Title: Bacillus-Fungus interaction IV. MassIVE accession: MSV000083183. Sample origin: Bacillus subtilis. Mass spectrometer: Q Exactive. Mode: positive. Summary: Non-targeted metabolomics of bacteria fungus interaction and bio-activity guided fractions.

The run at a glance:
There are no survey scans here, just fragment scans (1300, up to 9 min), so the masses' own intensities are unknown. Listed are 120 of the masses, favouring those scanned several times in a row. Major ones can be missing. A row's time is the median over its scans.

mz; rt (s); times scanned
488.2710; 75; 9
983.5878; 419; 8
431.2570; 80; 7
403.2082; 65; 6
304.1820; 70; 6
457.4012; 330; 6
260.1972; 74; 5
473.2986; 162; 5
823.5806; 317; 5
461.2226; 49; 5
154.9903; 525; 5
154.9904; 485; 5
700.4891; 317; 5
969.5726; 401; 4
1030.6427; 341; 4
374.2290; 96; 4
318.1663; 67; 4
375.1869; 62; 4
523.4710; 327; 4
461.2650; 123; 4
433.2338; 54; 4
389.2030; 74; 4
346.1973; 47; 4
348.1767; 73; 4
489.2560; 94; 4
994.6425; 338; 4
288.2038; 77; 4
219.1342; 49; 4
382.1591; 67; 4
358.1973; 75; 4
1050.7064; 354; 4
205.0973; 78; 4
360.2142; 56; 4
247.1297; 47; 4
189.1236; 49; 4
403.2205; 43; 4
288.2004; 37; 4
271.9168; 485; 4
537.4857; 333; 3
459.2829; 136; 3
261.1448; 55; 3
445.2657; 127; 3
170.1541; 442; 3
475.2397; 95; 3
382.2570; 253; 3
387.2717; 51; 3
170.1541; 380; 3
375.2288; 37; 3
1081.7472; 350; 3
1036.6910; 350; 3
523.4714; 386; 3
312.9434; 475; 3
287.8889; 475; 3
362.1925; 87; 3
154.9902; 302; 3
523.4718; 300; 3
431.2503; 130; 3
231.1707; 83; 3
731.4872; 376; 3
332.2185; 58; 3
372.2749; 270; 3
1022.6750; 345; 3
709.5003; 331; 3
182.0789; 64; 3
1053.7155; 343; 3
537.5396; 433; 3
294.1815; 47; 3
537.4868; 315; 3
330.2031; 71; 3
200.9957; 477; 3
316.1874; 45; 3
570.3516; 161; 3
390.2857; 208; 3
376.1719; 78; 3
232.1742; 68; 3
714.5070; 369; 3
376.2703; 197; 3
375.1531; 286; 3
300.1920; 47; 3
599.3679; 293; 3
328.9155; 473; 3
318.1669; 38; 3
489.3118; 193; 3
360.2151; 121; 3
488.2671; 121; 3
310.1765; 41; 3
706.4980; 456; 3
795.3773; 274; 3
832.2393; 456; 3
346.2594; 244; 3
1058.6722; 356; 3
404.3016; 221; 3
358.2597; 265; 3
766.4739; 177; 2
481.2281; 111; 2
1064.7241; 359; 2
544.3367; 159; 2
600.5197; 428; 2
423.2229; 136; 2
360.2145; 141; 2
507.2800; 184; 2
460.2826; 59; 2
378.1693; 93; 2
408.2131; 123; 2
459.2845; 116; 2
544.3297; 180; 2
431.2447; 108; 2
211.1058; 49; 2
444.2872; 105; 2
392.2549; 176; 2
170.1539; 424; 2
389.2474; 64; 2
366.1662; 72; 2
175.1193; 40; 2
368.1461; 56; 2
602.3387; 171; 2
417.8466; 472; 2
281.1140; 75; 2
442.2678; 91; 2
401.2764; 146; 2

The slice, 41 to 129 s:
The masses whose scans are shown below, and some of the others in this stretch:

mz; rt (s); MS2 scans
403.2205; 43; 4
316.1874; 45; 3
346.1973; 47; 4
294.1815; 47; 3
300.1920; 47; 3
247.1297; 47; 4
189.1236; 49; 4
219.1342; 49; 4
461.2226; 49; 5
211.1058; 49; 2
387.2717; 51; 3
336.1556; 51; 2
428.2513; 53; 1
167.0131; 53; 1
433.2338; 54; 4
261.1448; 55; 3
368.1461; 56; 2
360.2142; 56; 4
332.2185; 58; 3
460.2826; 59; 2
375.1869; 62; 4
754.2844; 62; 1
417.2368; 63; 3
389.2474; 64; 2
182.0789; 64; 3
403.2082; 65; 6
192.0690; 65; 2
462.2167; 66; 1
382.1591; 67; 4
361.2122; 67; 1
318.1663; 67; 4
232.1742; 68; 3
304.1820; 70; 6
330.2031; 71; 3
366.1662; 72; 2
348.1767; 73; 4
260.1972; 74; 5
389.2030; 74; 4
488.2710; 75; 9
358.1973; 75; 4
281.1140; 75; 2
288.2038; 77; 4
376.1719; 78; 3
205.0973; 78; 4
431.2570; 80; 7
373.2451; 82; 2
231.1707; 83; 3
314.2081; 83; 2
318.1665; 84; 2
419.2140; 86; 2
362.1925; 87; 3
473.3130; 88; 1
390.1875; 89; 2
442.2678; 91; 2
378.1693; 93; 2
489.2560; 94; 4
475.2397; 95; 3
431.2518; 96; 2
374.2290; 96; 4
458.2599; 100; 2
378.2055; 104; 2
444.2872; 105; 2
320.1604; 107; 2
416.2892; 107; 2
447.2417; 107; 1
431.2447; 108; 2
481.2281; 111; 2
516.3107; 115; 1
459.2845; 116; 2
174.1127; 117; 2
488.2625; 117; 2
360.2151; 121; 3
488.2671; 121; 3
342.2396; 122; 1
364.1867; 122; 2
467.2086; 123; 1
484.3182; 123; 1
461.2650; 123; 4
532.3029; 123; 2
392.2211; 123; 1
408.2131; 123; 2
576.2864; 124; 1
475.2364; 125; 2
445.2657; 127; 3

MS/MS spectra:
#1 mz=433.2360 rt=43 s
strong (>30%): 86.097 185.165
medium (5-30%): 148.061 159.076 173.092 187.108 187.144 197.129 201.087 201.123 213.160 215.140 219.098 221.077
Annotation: Small ions: 173.092 C7H13N2O3+, 159.076 C6H11N2O3+, 86.097 C5H12N+. No confident formula. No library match.

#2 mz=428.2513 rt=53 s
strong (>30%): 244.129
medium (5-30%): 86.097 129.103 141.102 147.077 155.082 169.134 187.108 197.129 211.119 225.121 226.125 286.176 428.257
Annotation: Tentative composition C19H34N5O6+. This scan alone may not settle the call. Estimated probability 0.72.
Peak assignments:
m/z 86.097 C5H12N+
m/z 129.103 C6H13N2O+
m/z 141.102 C7H13N2O+
m/z 147.077 C5H11N2O3+
m/z 155.082 C7H11N2O2+
m/z 169.134 C9H17N2O+
m/z 187.108 C8H15N2O3+
m/z 197.129 C10H17N2O2+
m/z 244.129 C10H18N3O4+
m/z 286.176 C13H24N3O4+
Ranked candidates for C19H33N5O6 [M+H]+:
CCC(C)C(NC(=O)C(C)N)C(=O)N1CCCC1C(=O)NC(CCC(N)=O)C(=O)O (in silico) (6%)
CC(C)CC(NC(=O)C(C)N)C(=O)N1CCCC1C(=O)NC(CCC(N)=O)C(=O)O (in silico) (5%)
something else (89%)

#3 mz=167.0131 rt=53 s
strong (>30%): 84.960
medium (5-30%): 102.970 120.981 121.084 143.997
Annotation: Likely inorganic or metal-containing ion. Estimated probability 0.80.

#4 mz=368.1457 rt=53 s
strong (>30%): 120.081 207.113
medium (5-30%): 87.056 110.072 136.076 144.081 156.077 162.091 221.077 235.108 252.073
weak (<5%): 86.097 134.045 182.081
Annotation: [M+H]+ of C16H21N3O7; a weak lead is Ser-Phe-Asp, NC(CO)C(=O)NC(Cc1ccccc1)C(=O)NC(CC(=O)O)C(=O)O or something close to it. Estimated probability 0.54. Likely class: Polypeptides.
Peak assignments:
m/z 86.097 C5H12N+
m/z 87.056 C3H7N2O+
m/z 110.072 C5H8N3+
m/z 120.081 C8H10N+
m/z 134.045 C4H8NO4+
m/z 136.076 C8H10NO+
m/z 144.081 C10H10N+
m/z 156.077 C6H10N3O2+
m/z 162.091 C10H12NO+
m/z 182.081 C9H12NO3+
m/z 207.113 C11H15N2O2+
m/z 221.077 C7H13N2O6+
m/z 235.108 C12H15N2O3+

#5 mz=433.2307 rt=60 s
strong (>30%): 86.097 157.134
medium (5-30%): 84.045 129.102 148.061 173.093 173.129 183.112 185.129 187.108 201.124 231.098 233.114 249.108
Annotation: Likely formula C18H32N4O8 ([M+H]+, ion C18H33N4O8+). This scan alone may not settle the call. Estimated probability 0.81.
Peak assignments:
m/z 84.045 C4H6NO+
m/z 86.097 C5H12N+
m/z 129.102 C6H13N2O+
m/z 148.061 C5H10NO4+
m/z 157.134 C8H17N2O+
m/z 173.093 C7H13N2O3+
m/z 173.129 C8H17N2O2+
m/z 183.112 C9H15N2O2+
m/z 185.129 C9H17N2O2+
m/z 187.108 C8H15N2O3+
m/z 201.124 C9H17N2O3+
m/z 231.098 C9H15N2O5+
m/z 233.114 C9H17N2O5+
m/z 249.108 C9H17N2O6+

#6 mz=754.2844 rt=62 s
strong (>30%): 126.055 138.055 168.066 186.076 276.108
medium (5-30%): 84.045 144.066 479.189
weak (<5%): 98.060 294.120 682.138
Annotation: [M+H-H2O]+ of C30H49N3O20; a weak lead is CC(=O)NC1C(OC2C(CO)OC(O)C(NC(C)=O)C2OC(C)C(=O)O)OC(CO)C(OC2OC(CO)C(O)C(OC(C)C(=O)O)C2NC(C)=O)C1O or something close to it. Estimated probability 0.52. Likely class: Organooxygen compounds.
Peak assignments:
m/z 84.045 C4H6NO+
m/z 98.060 C5H8NO+
m/z 126.055 C6H8NO2+
m/z 138.055 C7H8NO2+
m/z 144.066 C6H10NO3+
m/z 168.066 C8H10NO3+
m/z 186.076 C8H12NO4+
m/z 276.108 C11H18NO7+
m/z 294.120 C11H20NO8+
m/z 479.189 C19H31N2O12+
Ranked candidates for C30H49N3O20 [M+H-H2O]+:
CC(=O)NC1C(OC2C(CO)OC(O)C(NC(C)=O)C2OC(C)C(=O)O)OC(CO)C(OC2OC(CO)C(O)C(OC(C)C(=O)O)C2NC(C)=O)C1O (23%)
something else (77%)

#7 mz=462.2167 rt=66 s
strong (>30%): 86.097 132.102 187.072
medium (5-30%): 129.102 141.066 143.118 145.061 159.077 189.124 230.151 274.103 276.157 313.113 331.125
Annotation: Small ions: 159.077 C6H11N2O3+, 145.061 C5H9N2O3+, 141.066 C6H9N2O2+, 86.097 C5H12N+. Candidate ion formulas, none certain: C23H33N3O5P+, score 0.23. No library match.

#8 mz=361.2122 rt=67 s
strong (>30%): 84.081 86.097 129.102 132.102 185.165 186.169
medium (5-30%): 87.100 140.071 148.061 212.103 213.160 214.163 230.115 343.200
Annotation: Small ions: 86.097 C5H12N+, 84.081 C5H10N+. No confident formula. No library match.

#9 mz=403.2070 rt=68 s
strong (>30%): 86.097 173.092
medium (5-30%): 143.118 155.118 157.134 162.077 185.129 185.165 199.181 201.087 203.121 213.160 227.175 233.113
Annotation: Mass differences fit C6H8O6 to 227.175. Small ions: 173.092 C7H13N2O3+, 157.134 C8H17N2O+, 155.118 C8H15N2O+, 143.118 C7H15N2O+, 86.097 C5H12N+. Candidate ion formulas, none certain: C18H31N2O8+, score 0.36. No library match.

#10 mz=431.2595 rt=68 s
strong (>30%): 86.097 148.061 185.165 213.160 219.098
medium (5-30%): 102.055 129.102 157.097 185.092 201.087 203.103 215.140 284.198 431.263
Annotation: Small ions: 102.055 C4H8NO2+, 86.097 C5H12N+. No confident formula. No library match.

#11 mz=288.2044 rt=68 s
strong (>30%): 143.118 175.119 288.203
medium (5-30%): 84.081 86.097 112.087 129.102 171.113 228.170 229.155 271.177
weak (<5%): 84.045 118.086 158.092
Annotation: [M+H]+ of C12H25N5O3; a weak lead is isoleucylarginine, CCC(C)C(N)C(=O)NC(CCCN=C(N)N)C(=O)O or something close to it. Estimated probability 0.50. Likely class: Carboxylic acids and derivatives.
Peak assignments:
m/z 84.045 C4H6NO+
m/z 84.081 C5H10N+
m/z 86.097 C5H12N+
m/z 112.087 C5H10N3+
m/z 118.086 C5H12NO2+
m/z 129.102 C6H13N2O+
m/z 143.118 C7H15N2O+
m/z 158.092 C6H12N3O2+
m/z 171.113 C8H15N2O2+
m/z 175.119 C6H15N4O2+
m/z 228.170 C11H22N3O2+ (loss of CH4N2O)
m/z 229.155 C11H21N2O3+ (loss of CH5N3)
m/z 271.177 C12H23N4O3+ (loss of NH3)
m/z 288.203 C12H26N5O3+ (precursor)

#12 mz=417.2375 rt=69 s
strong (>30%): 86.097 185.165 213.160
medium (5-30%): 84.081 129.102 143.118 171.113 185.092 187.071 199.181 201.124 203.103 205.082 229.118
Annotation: Small ions: 129.102 C6H13N2O+, 86.097 C5H12N+, 84.081 C5H10N+. Candidate ion formulas, none certain: C23H33N2O5+, score 0.12. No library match.

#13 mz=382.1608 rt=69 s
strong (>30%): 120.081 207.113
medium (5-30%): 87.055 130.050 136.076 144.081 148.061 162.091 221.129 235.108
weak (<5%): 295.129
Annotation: [M+H]+ of C17H23N3O7; probably Ser-Phe-Glu, NC(CO)C(=O)NC(Cc1ccccc1)C(=O)NC(CCC(=O)O)C(=O)O or a near isomer. Estimated probability 0.71.
Peak assignments:
m/z 87.055 C3H7N2O+
m/z 120.081 C8H10N+
m/z 130.050 C5H8NO3+
m/z 136.076 C8H10NO+
m/z 144.081 C10H10N+
m/z 148.061 C5H10NO4+
m/z 162.091 C10H12NO+
m/z 207.113 C11H15N2O2+
m/z 221.129 C12H17N2O2+
m/z 235.108 C12H15N2O3+
m/z 295.129 C14H19N2O5+ (loss of C3H5NO2)

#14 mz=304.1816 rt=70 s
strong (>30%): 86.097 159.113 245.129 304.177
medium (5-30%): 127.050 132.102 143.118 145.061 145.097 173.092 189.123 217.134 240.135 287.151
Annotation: Small ions: 159.113 C7H15N2O2+, 145.097 C6H13N2O2+, 143.118 C7H15N2O+, 127.050 C5H7N2O2+, 86.097 C5H12N+. No confident formula. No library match.

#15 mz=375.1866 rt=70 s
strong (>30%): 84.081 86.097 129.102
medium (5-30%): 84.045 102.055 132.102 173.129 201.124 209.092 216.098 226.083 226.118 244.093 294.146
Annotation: Likely formula C15H26N4O7 ([M+H]+, ion C15H27N4O7+). This scan alone may not settle the call. Estimated probability 0.88.
Peak assignments:
m/z 84.045 C4H6NO+
m/z 84.081 C5H10N+
m/z 86.097 C5H12N+
m/z 102.055 C4H8NO2+
m/z 129.102 C6H13N2O+
m/z 132.102 C6H14NO2+
m/z 173.129 C8H17N2O2+
m/z 201.124 C9H17N2O3+
m/z 209.092 C10H13N2O3+
m/z 216.098 C8H14N3O4+
m/z 226.083 C9H12N3O4+
m/z 226.118 C10H16N3O3+
m/z 244.093 C9H14N3O5+
m/z 294.146 C14H20N3O4+
Ranked candidates for C15H26N4O7 [M+H]+:
Asn-Glu-Ile, CCC(C)C(NC(=O)C(CCC(=O)O)NC(=O)C(N)CC(N)=O)C(=O)O (6%)
Glu-Asn-Leu, CC(C)CC(NC(=O)C(CC(N)=O)NC(=O)C(N)CCC(=O)O)C(=O)O (6%)
Glu-Asn-Ile, CCC(C)C(NC(=O)C(CC(N)=O)NC(=O)C(N)CCC(=O)O)C(=O)O (5%)
something else (83%)

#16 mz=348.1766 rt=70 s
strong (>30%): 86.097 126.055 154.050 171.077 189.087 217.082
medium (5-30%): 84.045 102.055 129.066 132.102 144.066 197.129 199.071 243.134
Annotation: Likely formula C14H25N3O7 ([M+H]+, ion C14H26N3O7+). Estimated probability 0.98. Likely class: Carboxylic acids and derivatives.
Peak assignments:
m/z 84.045 C4H6NO+
m/z 86.097 C5H12N+
m/z 102.055 C4H8NO2+
m/z 126.055 C6H8NO2+
m/z 129.066 C5H9N2O2+
m/z 132.102 C6H14NO2+
m/z 144.066 C6H10NO3+
m/z 154.050 C7H8NO3+
m/z 171.077 C7H11N2O3+
m/z 189.087 C7H13N2O4+
m/z 197.129 C10H17N2O2+
m/z 199.071 C8H11N2O4+
m/z 217.082 C8H13N2O5+
m/z 243.134 C11H19N2O4+
Ranked candidates for C14H25N3O7 [M+H]+:
Ser-Glu-Leu, CC(C)CC(NC(=O)C(CCC(=O)O)NC(=O)C(N)CO)C(=O)O (24%)
Ser-Glu-Ile, CCC(C)C(NC(=O)C(CCC(=O)O)NC(=O)C(N)CO)C(=O)O (7%)
something else (69%)

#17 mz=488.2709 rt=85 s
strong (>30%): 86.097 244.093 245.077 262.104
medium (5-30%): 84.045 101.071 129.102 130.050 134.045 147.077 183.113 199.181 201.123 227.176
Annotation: Likely formula C21H37N5O8 ([M+H]+, ion C21H38N5O8+). This scan alone may not settle the call. Estimated probability 0.89.
Peak assignments:
m/z 84.045 C4H6NO+
m/z 86.097 C5H12N+
m/z 101.071 C4H9N2O+
m/z 129.102 C6H13N2O+
m/z 130.050 C5H8NO3+
m/z 134.045 C4H8NO4+
m/z 147.077 C5H11N2O3+
m/z 183.113 C9H15N2O2+
m/z 199.181 C11H23N2O+
m/z 201.123 C9H17N2O3+
m/z 227.176 C12H23N2O2+
m/z 244.093 C9H14N3O5+
m/z 245.077 C9H13N2O6+
m/z 262.104 C9H16N3O6+

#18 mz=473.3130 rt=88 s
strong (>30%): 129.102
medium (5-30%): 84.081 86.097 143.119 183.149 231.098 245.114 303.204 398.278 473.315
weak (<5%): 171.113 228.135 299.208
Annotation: Small ions: 143.119 C7H15N2O+, 129.102 C6H13N2O+, 86.097 C5H12N+, 84.081 C5H10N+. No confident formula. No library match.

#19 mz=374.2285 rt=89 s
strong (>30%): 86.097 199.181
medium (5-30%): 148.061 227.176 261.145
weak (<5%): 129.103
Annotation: [M+H]+ of C17H31N3O6; a weak lead is Ile-Ile-Glu, CCC(C)C(N)C(=O)NC(C(=O)NC(CCC(=O)O)C(=O)O)C(C)CC or something close to it. Estimated probability 0.51.
Peak assignments:
m/z 86.097 C5H12N+
m/z 129.103 C6H13N2O+
m/z 148.061 C5H10NO4+
m/z 199.181 C11H23N2O+
m/z 227.176 C12H23N2O2+
m/z 261.145 C11H21N2O5+
Ranked candidates for C17H31N3O6 [M+H]+:
Ile-Ile-Glu, CCC(C)C(N)C(=O)NC(C(=O)NC(CCC(=O)O)C(=O)O)C(C)CC (17%)
Leu-Leu-Glu, CC(C)CC(N)C(=O)NC(CC(C)C)C(=O)NC(CCC(=O)O)C(=O)O (10%)
Ile-Leu-Glu, CCC(C)C(N)C(=O)NC(CC(C)C)C(=O)NC(CCC(=O)O)C(=O)O (7%)
Leu-Ile-Glu, CCC(C)C(NC(=O)C(N)CC(C)C)C(=O)NC(CCC(=O)O)C(=O)O (5%)
something else (61%)

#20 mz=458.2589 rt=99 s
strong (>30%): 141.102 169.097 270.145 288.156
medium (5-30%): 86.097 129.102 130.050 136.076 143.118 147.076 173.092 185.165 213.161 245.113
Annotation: Small ions: 173.092 C7H13N2O3+, 147.076 C5H11N2O3+, 136.076 C8H10NO+, 130.050 C5H8NO3+, 86.097 C5H12N+. No confident formula. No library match.

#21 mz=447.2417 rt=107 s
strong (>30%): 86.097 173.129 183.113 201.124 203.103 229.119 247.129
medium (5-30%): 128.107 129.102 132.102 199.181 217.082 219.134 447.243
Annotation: Small ions: 132.102 C6H14NO2+, 128.107 C7H14NO+, 86.097 C5H12N+. No confident formula. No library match.

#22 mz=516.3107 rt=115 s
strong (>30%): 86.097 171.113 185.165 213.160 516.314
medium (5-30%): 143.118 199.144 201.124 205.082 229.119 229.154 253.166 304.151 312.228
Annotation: Small ions: 171.113 C8H15N2O2+, 143.118 C7H15N2O+, 86.097 C5H12N+. Candidate ion formulas, none certain: C25H46N3O6S+, score 0.27. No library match.

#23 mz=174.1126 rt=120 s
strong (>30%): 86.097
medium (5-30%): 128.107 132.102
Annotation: [M+H]+ of C8H15NO3; a weak lead is N-acetyl-l-leucine, CC(=O)NC(CC(C)C)C(=O)O or something close to it. Estimated probability 0.63. Likely class: Carboxylic acids and derivatives.
Peak assignments:
m/z 86.097 C5H12N+ (loss of C3H4O3)
m/z 128.107 C7H14NO+ (loss of CH2O2)
m/z 132.102 C6H14NO2+ (loss of C2H2O)

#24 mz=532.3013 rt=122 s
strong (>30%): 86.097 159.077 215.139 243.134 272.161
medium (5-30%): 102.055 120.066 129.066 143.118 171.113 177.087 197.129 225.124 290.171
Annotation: Tentative composition C23H42N5O9+. This ion alone may not settle the call. Estimated probability 0.70.
Peak assignments:
m/z 86.097 C5H12N+
m/z 102.055 C4H8NO2+
m/z 120.066 C4H10NO3+
m/z 129.066 C5H9N2O2+
m/z 143.118 C7H15N2O+
m/z 159.077 C6H11N2O3+
m/z 171.113 C8H15N2O2+
m/z 177.087 C6H13N2O4+
m/z 197.129 C10H17N2O2+
m/z 215.139 C10H19N2O3+
m/z 225.124 C11H17N2O3+
m/z 243.134 C11H19N2O4+
m/z 272.161 C12H22N3O4+
m/z 290.171 C12H24N3O5+

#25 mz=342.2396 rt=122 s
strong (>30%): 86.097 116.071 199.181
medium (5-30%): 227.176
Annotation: [M+H]+ of C17H31N3O4; a weak lead is Ile-Ile-Pro, CCC(C)C(N)C(=O)NC(C(=O)N1CCCC1C(=O)O)C(C)CC or something close to it. Estimated probability 0.52. Likely class: Carboxylic acids and derivatives.
Peak assignments:
m/z 86.097 C5H12N+
m/z 116.071 C5H10NO2+
m/z 199.181 C11H23N2O+
m/z 227.176 C12H23N2O2+
Ranked candidates for C17H31N3O4 [M+H]+:
Ile-Ile-Pro, CCC(C)C(N)C(=O)NC(C(=O)N1CCCC1C(=O)O)C(C)CC (25%)
Ile-Leu-Pro, CCC(C)C(N)C(=O)NC(CC(C)C)C(=O)N1CCCC1C(=O)O (8%)
Leu-Ile-Pro, CCC(C)C(NC(=O)C(N)CC(C)C)C(=O)N1CCCC1C(=O)O (5%)
Leu-Leu-Pro, CC(C)CC(N)C(=O)NC(CC(C)C)C(=O)N1CCCC1C(=O)O (5%)
something else (57%)

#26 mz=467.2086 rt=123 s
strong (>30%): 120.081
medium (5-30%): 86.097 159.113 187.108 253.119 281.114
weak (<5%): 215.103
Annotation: Small ions: 159.113 C7H15N2O2+, 120.081 C8H10N+, 86.097 C5H12N+. No confident formula. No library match.

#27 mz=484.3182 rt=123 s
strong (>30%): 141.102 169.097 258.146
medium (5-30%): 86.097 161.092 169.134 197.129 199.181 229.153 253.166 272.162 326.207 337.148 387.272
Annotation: Small ions: 169.134 C9H17N2O+, 161.092 C6H13N2O3+, 86.097 C5H12N+. No confident formula. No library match.

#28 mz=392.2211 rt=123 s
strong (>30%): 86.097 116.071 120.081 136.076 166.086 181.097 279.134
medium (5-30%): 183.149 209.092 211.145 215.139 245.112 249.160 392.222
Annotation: [M+H]+ of C20H29N3O5; a weak lead is Ile-Pro-Tyr, CCC(C)C(N)C(=O)N1CCCC1C(=O)NC(Cc1ccc(O)cc1)C(=O)O or something close to it. Estimated probability 0.51.
Peak assignments:
m/z 86.097 C5H12N+
m/z 116.071 C5H10NO2+
m/z 120.081 C8H10N+
m/z 136.076 C8H10NO+
m/z 166.086 C9H12NO2+
m/z 181.097 C9H13N2O2+
m/z 183.149 C10H19N2O+
m/z 209.092 C10H13N2O3+
m/z 211.145 C11H19N2O2+
m/z 215.139 C10H19N2O3+
m/z 249.160 C14H21N2O2+
m/z 279.134 C14H19N2O4+
m/z 392.222 C20H30N3O5+ (precursor)

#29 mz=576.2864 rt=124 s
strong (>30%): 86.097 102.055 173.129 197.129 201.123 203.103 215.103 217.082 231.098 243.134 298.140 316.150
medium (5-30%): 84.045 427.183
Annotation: Small ions: 102.055 C4H8NO2+, 86.097 C5H12N+, 84.045 C4H6NO+. No confident formula. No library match.

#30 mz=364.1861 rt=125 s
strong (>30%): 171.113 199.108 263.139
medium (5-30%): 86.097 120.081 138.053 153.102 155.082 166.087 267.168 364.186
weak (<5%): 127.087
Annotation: [M+H]+ of C18H25N3O5; probably Thr-Pro-Phe, CC(O)C(N)C(=O)N1CCCC1C(=O)NC(Cc1ccccc1)C(=O)O or a near isomer. Estimated probability 0.76. Likely class: Polypeptides.
Peak assignments:
m/z 86.097 C5H12N+
m/z 120.081 C8H10N+
m/z 127.087 C6H11N2O+
m/z 153.102 C8H13N2O+
m/z 155.082 C7H11N2O2+
m/z 166.087 C9H12NO2+
m/z 171.113 C8H15N2O2+
m/z 199.108 C9H15N2O3+
m/z 263.139 C14H19N2O3+
m/z 364.186 C18H26N3O5+ (precursor)

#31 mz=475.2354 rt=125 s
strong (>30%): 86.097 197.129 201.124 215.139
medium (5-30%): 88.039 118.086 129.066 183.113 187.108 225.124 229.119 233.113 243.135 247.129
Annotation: Small ions: 129.066 C5H9N2O2+, 118.086 C5H12NO2+, 88.039 C3H6NO2+, 86.097 C5H12N+. No confident formula. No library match.

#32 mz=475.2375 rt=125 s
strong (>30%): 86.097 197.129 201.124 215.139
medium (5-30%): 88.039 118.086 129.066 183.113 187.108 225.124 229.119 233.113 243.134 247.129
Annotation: Likely formula C20H34N4O9 ([M+H]+, ion C20H35N4O9+). Estimated probability 0.85. Likely class: Polypeptides. This scan alone may not settle the call.
Peak assignments:
m/z 86.097 C5H12N+
m/z 88.039 C3H6NO2+
m/z 118.086 C5H12NO2+
m/z 129.066 C5H9N2O2+
m/z 183.113 C9H15N2O2+
m/z 187.108 C8H15N2O3+
m/z 197.129 C10H17N2O2+
m/z 201.124 C9H17N2O3+
m/z 215.139 C10H19N2O3+
m/z 225.124 C11H17N2O3+
m/z 229.119 C10H17N2O4+
m/z 233.113 C9H17N2O5+
m/z 243.134 C11H19N2O4+
m/z 247.129 C10H19N2O5+

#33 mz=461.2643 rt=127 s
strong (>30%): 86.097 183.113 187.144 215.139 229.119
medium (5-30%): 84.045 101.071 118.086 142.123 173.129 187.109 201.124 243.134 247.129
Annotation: Candidate ion formulas, none certain: C25H37N2O6+, score 0.67. Top candidate: [M+H]+ of C25H36N2O6. Under C25H37N2O6+: fragments: 247.129 C10H19N2O5+, 243.134 C11H19N2O4+, 229.119 C10H17N2O4+, 215.139 C10H19N2O3+, 201.124 C9H17N2O3+, 187.144 C9H19N2O2+, 187.109 C8H15N2O3+, 183.113 C9H15N2O2+, 173.129 C8H17N2O2+, 142.123 C8H16NO+, 118.086 C5H12NO2+, 101.071 C4H9N2O+, 86.097 C5H12N+, 84.045 C4H6NO+. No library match.

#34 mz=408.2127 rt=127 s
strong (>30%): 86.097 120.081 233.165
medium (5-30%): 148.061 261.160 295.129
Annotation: Likely formula C20H29N3O6 ([M+H]+, ion C20H30N3O6+). Estimated probability 1.00. Likely class: Polypeptides.
Peak assignments:
m/z 86.097 C5H12N+
m/z 120.081 C8H10N+
m/z 148.061 C5H10NO4+
m/z 233.165 C14H21N2O+
m/z 261.160 C15H21N2O2+
m/z 295.129 C14H19N2O5+
Ranked candidates for C20H29N3O6 [M+H]+:
Leu-Phe-Glu, CC(C)CC(N)C(=O)NC(Cc1ccccc1)C(=O)NC(CCC(=O)O)C(=O)O (28%)
Ile-Phe-Glu, CCC(C)C(N)C(=O)NC(Cc1ccccc1)C(=O)NC(CCC(=O)O)C(=O)O (17%)
something else (55%)

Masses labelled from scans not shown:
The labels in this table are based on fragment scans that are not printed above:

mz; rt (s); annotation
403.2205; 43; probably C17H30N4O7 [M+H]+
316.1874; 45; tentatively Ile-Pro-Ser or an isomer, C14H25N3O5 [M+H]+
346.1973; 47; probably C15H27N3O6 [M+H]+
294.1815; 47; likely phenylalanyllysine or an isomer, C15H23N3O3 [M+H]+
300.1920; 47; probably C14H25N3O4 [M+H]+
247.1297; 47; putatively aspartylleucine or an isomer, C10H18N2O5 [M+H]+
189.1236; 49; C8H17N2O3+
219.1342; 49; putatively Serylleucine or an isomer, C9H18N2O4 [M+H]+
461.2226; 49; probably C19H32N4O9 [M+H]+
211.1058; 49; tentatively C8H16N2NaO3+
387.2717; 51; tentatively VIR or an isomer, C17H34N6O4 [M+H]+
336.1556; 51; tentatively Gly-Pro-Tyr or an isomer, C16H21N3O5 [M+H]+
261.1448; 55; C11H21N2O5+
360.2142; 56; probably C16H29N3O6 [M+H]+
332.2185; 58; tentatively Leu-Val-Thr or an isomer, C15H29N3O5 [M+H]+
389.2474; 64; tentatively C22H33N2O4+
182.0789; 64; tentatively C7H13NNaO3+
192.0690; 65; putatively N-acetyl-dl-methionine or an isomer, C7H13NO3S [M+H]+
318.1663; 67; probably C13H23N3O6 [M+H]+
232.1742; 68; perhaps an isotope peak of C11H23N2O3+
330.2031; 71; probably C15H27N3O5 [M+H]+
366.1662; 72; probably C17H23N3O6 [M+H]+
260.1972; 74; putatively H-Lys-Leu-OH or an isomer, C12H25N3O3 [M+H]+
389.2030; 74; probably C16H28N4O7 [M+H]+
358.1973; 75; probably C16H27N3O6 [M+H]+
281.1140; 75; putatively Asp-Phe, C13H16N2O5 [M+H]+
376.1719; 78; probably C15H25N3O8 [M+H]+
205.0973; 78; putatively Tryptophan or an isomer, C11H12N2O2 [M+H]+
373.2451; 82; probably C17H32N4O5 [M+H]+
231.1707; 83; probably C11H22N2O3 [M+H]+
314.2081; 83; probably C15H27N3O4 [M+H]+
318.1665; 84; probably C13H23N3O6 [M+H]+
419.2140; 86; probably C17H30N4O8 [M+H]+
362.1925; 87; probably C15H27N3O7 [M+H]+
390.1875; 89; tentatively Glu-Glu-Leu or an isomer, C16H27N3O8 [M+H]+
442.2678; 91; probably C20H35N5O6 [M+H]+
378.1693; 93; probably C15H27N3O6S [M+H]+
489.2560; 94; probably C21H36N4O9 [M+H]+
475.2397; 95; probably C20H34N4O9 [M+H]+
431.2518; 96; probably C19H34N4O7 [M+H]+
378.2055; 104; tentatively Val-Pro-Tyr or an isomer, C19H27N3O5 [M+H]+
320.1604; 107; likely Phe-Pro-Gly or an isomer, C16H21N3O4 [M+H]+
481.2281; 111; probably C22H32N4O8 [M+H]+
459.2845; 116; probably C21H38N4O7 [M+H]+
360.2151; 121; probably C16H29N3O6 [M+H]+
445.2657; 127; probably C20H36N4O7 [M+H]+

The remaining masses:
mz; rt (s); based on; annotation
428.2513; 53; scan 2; tentatively C19H34N5O6+
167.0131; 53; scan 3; probably an inorganic or metal-containing ion
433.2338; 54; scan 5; probably C18H32N4O8 [M+H]+
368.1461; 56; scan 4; tentatively Ser-Phe-Asp or an isomer, C16H21N3O7 [M+H]+
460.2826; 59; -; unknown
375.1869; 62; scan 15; probably C15H26N4O7 [M+H]+
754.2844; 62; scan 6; tentatively CC(=O)NC1C(OC2C(CO)OC(O)C(NC(C)=O)C2OC(C)C(=O)O)OC(CO)C(OC2OC(CO)C(O)C(OC(C)C(=O)O)C2NC(C)=O)C1O or an isomer, C30H49N3O20 [M+H-H2O]+
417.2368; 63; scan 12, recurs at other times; unknown (perhaps background, or a peak's tail)
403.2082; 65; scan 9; unknown
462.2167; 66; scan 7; unknown
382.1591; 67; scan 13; likely Ser-Phe-Glu or an isomer, C17H23N3O7 [M+H]+
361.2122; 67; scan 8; unknown
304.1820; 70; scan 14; unknown
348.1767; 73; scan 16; probably C14H25N3O7 [M+H]+
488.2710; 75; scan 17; probably C21H37N5O8 [M+H]+
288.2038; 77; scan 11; tentatively isoleucylarginine or an isomer, C12H25N5O3 [M+H]+
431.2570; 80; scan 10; unknown
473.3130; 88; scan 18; unknown
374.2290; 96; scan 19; tentatively Ile-Ile-Glu or an isomer, C17H31N3O6 [M+H]+
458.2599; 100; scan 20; unknown
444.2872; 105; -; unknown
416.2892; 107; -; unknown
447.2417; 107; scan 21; unknown
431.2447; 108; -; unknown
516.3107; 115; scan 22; unknown
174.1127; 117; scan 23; tentatively N-acetyl-l-leucine or an isomer, C8H15NO3 [M+H]+
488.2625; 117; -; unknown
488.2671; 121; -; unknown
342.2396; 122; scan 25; tentatively Ile-Ile-Pro or an isomer, C17H31N3O4 [M+H]+
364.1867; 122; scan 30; likely Thr-Pro-Phe or an isomer, C18H25N3O5 [M+H]+
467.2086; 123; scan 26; unknown
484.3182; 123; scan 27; unknown
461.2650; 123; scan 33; unknown
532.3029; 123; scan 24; tentatively C23H42N5O9+
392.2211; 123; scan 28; tentatively Ile-Pro-Tyr or an isomer, C20H29N3O5 [M+H]+
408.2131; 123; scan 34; probably C20H29N3O6 [M+H]+
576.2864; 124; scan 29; unknown
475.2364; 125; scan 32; probably C20H34N4O9 [M+H]+